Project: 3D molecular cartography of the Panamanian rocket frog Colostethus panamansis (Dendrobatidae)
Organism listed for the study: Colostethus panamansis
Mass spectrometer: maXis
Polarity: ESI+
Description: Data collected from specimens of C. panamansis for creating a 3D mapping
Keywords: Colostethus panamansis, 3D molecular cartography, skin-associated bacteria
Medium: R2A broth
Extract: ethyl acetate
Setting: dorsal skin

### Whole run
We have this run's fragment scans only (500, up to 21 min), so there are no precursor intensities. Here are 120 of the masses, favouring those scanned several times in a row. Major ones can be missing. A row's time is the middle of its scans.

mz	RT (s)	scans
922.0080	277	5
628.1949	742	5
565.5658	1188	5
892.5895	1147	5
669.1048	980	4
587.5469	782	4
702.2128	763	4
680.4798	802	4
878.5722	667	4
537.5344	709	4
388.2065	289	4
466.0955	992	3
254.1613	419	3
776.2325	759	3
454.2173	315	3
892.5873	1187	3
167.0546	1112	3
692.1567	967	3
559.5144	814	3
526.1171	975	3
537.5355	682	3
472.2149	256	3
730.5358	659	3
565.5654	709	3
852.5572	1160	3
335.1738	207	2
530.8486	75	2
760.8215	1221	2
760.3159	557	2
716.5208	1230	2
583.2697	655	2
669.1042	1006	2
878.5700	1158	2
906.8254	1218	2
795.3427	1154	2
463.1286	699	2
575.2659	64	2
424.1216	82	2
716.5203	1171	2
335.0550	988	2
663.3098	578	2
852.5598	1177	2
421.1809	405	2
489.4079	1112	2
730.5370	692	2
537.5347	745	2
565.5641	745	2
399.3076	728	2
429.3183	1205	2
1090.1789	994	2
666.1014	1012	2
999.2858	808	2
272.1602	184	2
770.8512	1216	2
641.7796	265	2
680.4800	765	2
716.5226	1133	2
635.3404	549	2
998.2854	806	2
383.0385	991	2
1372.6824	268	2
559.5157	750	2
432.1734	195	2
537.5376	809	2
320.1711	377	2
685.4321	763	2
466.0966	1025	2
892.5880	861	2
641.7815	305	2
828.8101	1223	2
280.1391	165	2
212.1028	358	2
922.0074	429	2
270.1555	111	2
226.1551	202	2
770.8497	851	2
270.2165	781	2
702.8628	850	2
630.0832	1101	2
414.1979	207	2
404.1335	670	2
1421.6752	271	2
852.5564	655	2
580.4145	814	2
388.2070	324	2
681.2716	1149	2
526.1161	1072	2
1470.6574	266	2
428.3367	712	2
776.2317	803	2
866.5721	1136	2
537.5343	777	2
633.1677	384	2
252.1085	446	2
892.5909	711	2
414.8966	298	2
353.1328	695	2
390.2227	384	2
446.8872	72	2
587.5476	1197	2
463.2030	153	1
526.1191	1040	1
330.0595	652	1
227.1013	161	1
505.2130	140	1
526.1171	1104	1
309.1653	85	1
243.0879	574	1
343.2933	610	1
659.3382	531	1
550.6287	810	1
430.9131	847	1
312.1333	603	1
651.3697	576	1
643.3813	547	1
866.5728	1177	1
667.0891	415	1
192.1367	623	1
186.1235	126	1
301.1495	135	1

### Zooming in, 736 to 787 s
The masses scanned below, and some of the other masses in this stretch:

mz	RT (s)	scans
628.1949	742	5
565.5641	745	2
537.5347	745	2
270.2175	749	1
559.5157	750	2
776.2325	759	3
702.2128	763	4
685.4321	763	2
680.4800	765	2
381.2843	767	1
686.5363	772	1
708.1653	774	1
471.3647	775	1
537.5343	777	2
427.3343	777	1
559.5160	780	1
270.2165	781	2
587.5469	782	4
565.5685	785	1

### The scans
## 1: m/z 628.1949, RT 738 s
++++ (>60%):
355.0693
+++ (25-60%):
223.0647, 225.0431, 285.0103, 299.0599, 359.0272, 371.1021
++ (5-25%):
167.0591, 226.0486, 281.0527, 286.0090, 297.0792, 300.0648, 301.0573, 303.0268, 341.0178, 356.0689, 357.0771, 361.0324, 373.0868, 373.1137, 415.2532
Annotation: Reads as siloxane background ion. Confidence 0.95.

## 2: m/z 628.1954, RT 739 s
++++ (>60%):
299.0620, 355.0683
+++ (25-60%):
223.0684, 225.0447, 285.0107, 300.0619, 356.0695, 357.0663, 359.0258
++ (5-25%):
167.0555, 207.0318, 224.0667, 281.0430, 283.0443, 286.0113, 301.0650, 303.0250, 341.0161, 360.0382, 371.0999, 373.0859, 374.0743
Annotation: Reads as siloxane background ion. Confidence 0.95.

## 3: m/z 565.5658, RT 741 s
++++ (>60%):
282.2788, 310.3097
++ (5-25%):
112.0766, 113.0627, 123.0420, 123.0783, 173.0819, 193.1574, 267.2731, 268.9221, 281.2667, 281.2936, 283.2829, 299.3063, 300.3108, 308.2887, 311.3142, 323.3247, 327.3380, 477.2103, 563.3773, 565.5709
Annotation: Tentative composition C36H73N2O2+. Confidence 0.58.
Chance of each structure for C36H72N2O2 [M+H]+: 0.18 N-[2-(hexadecanoylamino)ethyl]octadecanamide, CCCCCCCCCCCCCCCCCC(=O)NCCNC(=O)CCCCCCCCCCCCCCC; 0.07 N-[4-(hexadecanoylamino)butyl]hexadecanamide, CCCCCCCCCCCCCCCC(=O)NCCCCNC(=O)CCCCCCCCCCCCCCC; 0.75 not listed
Annotated peaks: 565.5709 = precursor; 327.3380 = C20H43N2O+; 310.3097 = C20H40NO+; 299.3063 = C18H39N2O+; 282.2788 = C18H36NO+; 281.2936 = C18H37N2+; 193.1574 = C13H21O+; 112.0766 = C6H10NO+

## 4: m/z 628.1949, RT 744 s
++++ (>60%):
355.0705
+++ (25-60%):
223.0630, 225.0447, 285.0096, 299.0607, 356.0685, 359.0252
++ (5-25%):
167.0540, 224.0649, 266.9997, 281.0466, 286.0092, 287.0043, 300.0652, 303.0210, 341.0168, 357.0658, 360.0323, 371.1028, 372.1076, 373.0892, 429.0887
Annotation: Reads as siloxane background ion. Confidence 0.95.

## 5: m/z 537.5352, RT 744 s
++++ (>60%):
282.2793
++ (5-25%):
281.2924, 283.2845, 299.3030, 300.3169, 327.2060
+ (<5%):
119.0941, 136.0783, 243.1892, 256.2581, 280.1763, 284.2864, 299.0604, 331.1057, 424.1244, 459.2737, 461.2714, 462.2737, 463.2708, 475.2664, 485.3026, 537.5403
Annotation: C34H69N2O2+; most likely C34H68N2O2 as [M+H]+. No structure assigned. Confidence 0.84. Class: Fatty Acyls.
Chance of each structure for C34H68N2O2 [M+H]+: 0.52 N-[2-(hexadecanoylamino)ethyl]hexadecanamide, CCCCCCCCCCCCCCCC(=O)NCCNC(=O)CCCCCCCCCCCCCCC; 0.48 not listed
Annotated peaks: 537.5403 = precursor; 299.3030 = C18H39N2O+; 282.2793 = C18H36NO+; 281.2924 = C18H37N2+

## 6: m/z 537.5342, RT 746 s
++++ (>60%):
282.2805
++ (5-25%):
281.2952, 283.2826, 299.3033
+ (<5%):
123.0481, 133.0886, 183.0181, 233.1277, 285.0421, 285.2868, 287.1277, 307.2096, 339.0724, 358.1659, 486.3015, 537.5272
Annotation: [M+H]+ of C34H68N2O2; a weak lead is N-[2-(hexadecanoylamino)ethyl]hexadecanamide, CCCCCCCCCCCCCCCC(=O)NCCNC(=O)CCCCCCCCCCCCCCC or something close to it. Confidence 0.64. Class: Fatty Acyls.
Annotated peaks: 299.3033 = C18H39N2O+; 282.2805 = C18H36NO+; 281.2952 = C18H37N2+

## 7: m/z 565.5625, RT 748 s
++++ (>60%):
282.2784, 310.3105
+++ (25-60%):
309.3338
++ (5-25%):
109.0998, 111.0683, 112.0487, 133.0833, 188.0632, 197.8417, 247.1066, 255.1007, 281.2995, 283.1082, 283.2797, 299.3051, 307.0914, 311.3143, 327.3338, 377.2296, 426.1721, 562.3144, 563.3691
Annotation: [M+H]+ of C36H72N2O2; a weak lead is N-[2-(hexadecanoylamino)ethyl]octadecanamide, CCCCCCCCCCCCCCCCCC(=O)NCCNC(=O)CCCCCCCCCCCCCCC or something close to it. A better scan would help confirm this. Confidence 0.69.
Annotated peaks: 327.3338 = C20H43N2O+; 310.3105 = C20H40NO+; 299.3051 = C18H39N2O+; 282.2784 = C18H36NO+; 109.0998 = C8H13+

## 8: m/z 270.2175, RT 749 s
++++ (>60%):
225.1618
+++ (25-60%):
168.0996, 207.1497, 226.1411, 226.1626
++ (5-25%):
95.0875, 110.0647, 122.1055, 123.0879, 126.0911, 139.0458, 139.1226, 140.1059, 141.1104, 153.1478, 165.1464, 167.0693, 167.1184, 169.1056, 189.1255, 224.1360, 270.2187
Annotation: C14H28N3O2+; most likely C14H27N3O2 as [M+H]+. No structure assigned. A better scan would help confirm this. Confidence 0.85.
Annotated peaks: 270.2187 = precursor; 225.1618 = C12H21N2O2+; 207.1497 = C12H19N2O+; 167.1184 = C9H15N2O+; 140.1059 = C8H14NO+; 139.1226 = C8H15N2+; 126.0911 = C7H12NO+

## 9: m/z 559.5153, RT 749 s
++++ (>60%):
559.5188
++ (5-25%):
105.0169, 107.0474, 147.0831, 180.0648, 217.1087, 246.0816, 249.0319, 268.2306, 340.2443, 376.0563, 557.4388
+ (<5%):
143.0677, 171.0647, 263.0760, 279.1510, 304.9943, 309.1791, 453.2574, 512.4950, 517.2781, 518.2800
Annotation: Appears at about the same time as scan 6, and together they fit one molecule, C34H68N2O2, as [M+H]+ there and [M+Na]+ here. So this ion is probably C34H68N2NaO2+.

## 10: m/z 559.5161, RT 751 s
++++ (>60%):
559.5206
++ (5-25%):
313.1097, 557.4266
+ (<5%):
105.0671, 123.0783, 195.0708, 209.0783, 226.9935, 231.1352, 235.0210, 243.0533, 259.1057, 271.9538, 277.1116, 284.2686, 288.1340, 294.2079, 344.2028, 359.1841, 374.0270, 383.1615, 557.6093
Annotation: Elutes with scan 6, and the two masses fit one molecule, C34H68N2O2, as [M+H]+ there and [M+Na]+ here. So this ion is probably C34H68N2NaO2+.

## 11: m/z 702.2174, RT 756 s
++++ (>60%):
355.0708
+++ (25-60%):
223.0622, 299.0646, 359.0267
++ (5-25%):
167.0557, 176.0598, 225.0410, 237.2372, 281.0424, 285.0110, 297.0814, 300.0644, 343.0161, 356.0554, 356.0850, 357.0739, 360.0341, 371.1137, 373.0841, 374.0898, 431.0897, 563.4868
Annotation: Reads as siloxane background ion. A better scan would help confirm this. Confidence 0.86.

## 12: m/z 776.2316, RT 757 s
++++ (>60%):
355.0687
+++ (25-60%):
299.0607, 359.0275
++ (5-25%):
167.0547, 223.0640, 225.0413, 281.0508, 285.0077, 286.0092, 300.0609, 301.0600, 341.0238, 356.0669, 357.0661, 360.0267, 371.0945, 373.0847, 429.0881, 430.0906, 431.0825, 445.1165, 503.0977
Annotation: Reads as siloxane background ion. A better scan would help confirm this. Confidence 0.80.

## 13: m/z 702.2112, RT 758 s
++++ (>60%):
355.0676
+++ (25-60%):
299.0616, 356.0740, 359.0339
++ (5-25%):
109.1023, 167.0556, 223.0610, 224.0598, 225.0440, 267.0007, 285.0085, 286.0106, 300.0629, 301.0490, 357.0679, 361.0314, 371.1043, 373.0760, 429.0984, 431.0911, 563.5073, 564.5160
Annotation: Reads as siloxane background ion. A better scan would help confirm this. Confidence 0.91.

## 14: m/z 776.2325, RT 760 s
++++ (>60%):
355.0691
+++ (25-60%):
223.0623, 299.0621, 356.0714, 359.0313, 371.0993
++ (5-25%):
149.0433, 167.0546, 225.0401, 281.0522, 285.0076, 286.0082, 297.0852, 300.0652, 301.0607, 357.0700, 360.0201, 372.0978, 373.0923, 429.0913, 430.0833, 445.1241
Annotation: Reads as siloxane background ion. Confidence 0.95.

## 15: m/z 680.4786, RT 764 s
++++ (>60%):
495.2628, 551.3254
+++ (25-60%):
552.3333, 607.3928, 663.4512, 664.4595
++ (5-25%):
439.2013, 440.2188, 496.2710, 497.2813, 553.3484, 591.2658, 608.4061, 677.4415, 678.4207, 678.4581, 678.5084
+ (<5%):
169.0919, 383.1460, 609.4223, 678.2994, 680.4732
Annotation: Likely Tris(2,4-di-tert-butylphenyl)phosphate, CC(C)(C)c1ccc(OP(=O)(Oc2ccc(C(C)(C)C)cc2C(C)(C)C)Oc2ccc(C(C)(C)C)cc2C(C)(C)C)c(C(C)(C)C)c1 (C42H63O4P, [M+NH4]+). Confidence 0.79. Class: Organic phosphoric acids and derivatives.
Chance of each structure for C42H63O4P [M+NH4]+: 0.79 Tris(2,4-di-tert-butylphenyl)phosphate, CC(C)(C)c1ccc(OP(=O)(Oc2ccc(C(C)(C)C)cc2C(C)(C)C)Oc2ccc(C(C)(C)C)cc2C(C)(C)C)c(C(C)(C)C)c1; 0.21 not listed
Annotated peaks: 680.4732 = precursor; 663.4512 = C42H64O4P+; 607.3928 = C38H56O4P+; 553.3484 = C34H50O4P+; 551.3254 = C34H48O4P+; 497.2813 = C30H42O4P+; 495.2628 = C30H40O4P+; 439.2013 = C26H32O4P+

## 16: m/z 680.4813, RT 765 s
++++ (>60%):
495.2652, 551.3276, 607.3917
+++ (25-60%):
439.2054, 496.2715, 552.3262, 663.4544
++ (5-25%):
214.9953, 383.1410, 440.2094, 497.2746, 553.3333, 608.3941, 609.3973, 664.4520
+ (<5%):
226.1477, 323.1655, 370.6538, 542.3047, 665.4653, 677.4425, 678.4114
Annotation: Tentative composition C42H67NO4P+. Confidence 0.75. Class: Organic phosphoric acids and derivatives.
Annotated peaks: 664.4520 = C41H63NO4P+; 663.4544 = C42H64O4P+; 607.3917 = C38H56O4P+; 552.3262 = C33H47NO4P+; 551.3276 = C34H48O4P+; 495.2652 = C30H40O4P+; 439.2054 = C26H32O4P+; 383.1410 = C22H24O4P+

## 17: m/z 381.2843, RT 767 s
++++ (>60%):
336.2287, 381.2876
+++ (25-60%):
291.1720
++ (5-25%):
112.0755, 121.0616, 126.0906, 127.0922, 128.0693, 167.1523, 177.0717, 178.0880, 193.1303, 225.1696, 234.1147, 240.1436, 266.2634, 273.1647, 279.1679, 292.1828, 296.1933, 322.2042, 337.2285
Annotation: Tentative composition C20H37N4O3+. A better scan would help confirm this. Confidence 0.61.
Annotated peaks: 381.2876 = precursor; 336.2287 = C18H30N3O3+; 279.1679 = C15H23N2O3+; 225.1696 = C11H21N4O+; 193.1303 = C6H17N4O3+; 178.0880 = C10H12NO2+; 177.0717 = C14H9+; 126.0906 = C7H12NO+; 121.0616 = C3H9N2O3+; 112.0755 = C6H10NO+

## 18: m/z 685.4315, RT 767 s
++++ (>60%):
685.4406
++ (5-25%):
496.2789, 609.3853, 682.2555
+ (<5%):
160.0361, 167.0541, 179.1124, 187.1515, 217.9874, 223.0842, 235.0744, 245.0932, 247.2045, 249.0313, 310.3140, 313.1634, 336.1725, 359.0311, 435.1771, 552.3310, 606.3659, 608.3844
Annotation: Appears at about the same time as scan 15, and the two masses fit one molecule, C42H63O4P, as [M+NH4]+ there and [M+Na]+ here. That would make the ion C42H63NaO4P+.

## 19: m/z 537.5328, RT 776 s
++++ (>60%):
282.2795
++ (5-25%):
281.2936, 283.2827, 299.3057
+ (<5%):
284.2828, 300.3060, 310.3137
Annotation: [M+H]+ of C34H68N2O2; a weak lead is N-[2-(hexadecanoylamino)ethyl]hexadecanamide, CCCCCCCCCCCCCCCC(=O)NCCNC(=O)CCCCCCCCCCCCCCC or something close to it. Confidence 0.66. Class: Fatty Acyls.
Annotated peaks: 299.3057 = C18H39N2O+; 282.2795 = C18H36NO+; 281.2936 = C18H37N2+

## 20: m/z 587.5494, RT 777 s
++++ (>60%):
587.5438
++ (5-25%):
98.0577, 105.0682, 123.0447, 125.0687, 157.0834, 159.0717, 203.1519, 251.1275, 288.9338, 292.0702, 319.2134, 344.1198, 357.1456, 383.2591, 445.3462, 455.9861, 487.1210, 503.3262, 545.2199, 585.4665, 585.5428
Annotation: Ion formula C36H72N2NaO2+; adduct and structure open. Another ion of the same compound would help confirm this.

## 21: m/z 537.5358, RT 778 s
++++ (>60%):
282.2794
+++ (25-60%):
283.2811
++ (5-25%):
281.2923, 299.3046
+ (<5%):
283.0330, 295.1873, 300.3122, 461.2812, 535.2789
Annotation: [M+H]+ of C34H68N2O2; a weak lead is N-[2-(hexadecanoylamino)ethyl]hexadecanamide, CCCCCCCCCCCCCCCC(=O)NCCNC(=O)CCCCCCCCCCCCCCC or something close to it. Confidence 0.66. Class: Fatty Acyls.
Annotated peaks: 299.3046 = C18H39N2O+; 282.2794 = C18H36NO+; 281.2923 = C18H37N2+

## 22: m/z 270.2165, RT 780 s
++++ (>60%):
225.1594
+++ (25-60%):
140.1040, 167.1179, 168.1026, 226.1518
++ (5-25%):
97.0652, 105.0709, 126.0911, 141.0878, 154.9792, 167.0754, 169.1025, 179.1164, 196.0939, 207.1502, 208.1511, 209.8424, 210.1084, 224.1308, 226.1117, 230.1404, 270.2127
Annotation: Tentative composition C14H28N3O2+. Confidence 0.69.
Annotated peaks: 225.1594 = C12H21N2O2+; 207.1502 = C12H19N2O+; 168.1026 = C9H14NO2+; 167.1179 = C9H15N2O+; 126.0911 = C7H12NO+; 105.0709 = C8H9+; 97.0652 = C6H9O+

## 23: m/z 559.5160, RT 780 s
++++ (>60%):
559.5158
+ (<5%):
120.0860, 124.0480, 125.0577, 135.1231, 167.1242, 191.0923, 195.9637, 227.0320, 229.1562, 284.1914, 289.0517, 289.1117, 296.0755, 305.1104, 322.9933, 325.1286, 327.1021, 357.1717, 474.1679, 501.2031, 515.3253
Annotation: Elutes with scan 19, and the two masses fit one molecule, C34H68N2O2, as [M+H]+ there and [M+Na]+ here. The ion is then C34H68N2NaO2+.

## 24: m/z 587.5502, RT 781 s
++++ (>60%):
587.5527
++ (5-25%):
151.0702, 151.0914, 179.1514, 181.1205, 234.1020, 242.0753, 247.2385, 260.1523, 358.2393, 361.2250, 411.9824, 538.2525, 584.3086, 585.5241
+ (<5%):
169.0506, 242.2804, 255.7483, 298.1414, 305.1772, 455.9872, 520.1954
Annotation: Ion formula C36H72N2NaO2+; adduct and structure open. Another ion of the same compound would help confirm this.

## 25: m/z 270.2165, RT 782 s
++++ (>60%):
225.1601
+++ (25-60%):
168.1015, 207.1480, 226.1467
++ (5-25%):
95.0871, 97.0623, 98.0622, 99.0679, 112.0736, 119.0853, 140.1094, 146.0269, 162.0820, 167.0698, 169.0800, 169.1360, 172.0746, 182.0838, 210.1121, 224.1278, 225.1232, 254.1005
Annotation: Tentative composition C14H28N3O2+. Confidence 0.86.
Annotated peaks: 225.1601 = C12H21N2O2+; 207.1480 = C12H19N2O+; 168.1015 = C9H14NO2+; 119.0853 = C9H11+; 95.0871 = C7H11+

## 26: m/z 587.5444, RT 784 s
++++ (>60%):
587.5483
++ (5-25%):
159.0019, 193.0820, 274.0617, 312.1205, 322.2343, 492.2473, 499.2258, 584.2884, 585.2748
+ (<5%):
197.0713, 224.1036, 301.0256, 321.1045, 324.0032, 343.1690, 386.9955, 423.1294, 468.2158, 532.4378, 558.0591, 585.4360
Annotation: Ion formula C36H72N2NaO2+; adduct and structure open. Another ion of the same compound would help confirm this.

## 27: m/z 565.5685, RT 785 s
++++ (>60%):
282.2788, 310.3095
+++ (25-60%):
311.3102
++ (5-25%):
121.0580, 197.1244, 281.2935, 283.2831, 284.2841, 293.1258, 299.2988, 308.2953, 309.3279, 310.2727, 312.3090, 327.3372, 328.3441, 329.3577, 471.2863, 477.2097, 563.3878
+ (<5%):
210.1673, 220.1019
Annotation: Tentative composition C36H73N2O2+. Confidence 0.58.
Chance of each structure for C36H72N2O2 [M+H]+: 0.20 N-[2-(hexadecanoylamino)ethyl]octadecanamide, CCCCCCCCCCCCCCCCCC(=O)NCCNC(=O)CCCCCCCCCCCCCCC; 0.08 N-[4-(hexadecanoylamino)butyl]hexadecanamide, CCCCCCCCCCCCCCCC(=O)NCCCCNC(=O)CCCCCCCCCCCCCCC; 0.72 not listed
Annotated peaks: 327.3372 = C20H43N2O+; 310.3095 = C20H40NO+; 310.2727 = C19H36NO2+; 309.3279 = C20H41N2+; 308.2953 = C20H38NO+; 282.2788 = C18H36NO+; 281.2935 = C18H37N2+

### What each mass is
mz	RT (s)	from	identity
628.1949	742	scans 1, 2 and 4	probably a siloxane background ion
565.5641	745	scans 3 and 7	tentatively N-[2-(hexadecanoylamino)ethyl]octadecanamide or an isomer, C36H72N2O2 [M+H]+, usually a lab contaminant
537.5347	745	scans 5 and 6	tentatively N-[2-(hexadecanoylamino)ethyl]hexadecanamide or an isomer, C34H68N2O2 [M+H]+, usually a lab contaminant
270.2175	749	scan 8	probably C14H27N3O2 [M+H]+
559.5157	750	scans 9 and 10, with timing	probably [M+Na]+ of the molecule that gives 537.5347 (tentatively N-[2-(hexadecanoylamino)ethyl]hexadecanamide or an isomer), usually a lab contaminant
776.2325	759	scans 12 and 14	probably a siloxane background ion
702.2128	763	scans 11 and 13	probably a siloxane background ion
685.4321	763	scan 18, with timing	probably [M+Na]+ of the molecule that gives 680.4800 (likely Tris(2,4-di-tert-butylphenyl)phosphate), usually a lab contaminant
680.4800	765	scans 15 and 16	likely Tris(2,4-di-tert-butylphenyl)phosphate, C42H63O4P [M+NH4]+, usually a lab contaminant
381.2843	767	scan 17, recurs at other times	tentatively C20H37N4O3+ (perhaps background, or a peak's tail)
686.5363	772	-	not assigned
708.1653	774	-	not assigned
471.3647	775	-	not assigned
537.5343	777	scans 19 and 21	tentatively N-[2-(hexadecanoylamino)ethyl]hexadecanamide or an isomer, C34H68N2O2 [M+H]+, usually a lab contaminant
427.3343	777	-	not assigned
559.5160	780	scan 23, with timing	probably [M+Na]+ of the molecule that gives 537.5343 (tentatively N-[2-(hexadecanoylamino)ethyl]hexadecanamide or an isomer), usually a lab contaminant
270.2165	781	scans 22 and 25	tentatively C14H28N3O2+
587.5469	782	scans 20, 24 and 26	probably C36H72N2NaO2+
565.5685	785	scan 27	tentatively C36H73N2O2+

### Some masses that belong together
- At 745 s, 2 masses probably come from one molecule, tentatively N-[2-(hexadecanoylamino)ethyl]hexadecanamide or an isomer (C34H68N2O2), usually a lab contaminant: 537.5347 [M+H]+ and 559.5157 [M+Na]+.
- At 765 s, 2 masses probably come from one molecule, likely Tris(2,4-di-tert-butylphenyl)phosphate (C42H63O4P), usually a lab contaminant: 680.4800 [M+NH4]+ and 685.4321 [M+Na]+.
- At 777 s, 2 masses probably come from one molecule, tentatively N-[2-(hexadecanoylamino)ethyl]hexadecanamide or an isomer (C34H68N2O2), usually a lab contaminant: 537.5343 [M+H]+ and 559.5160 [M+Na]+.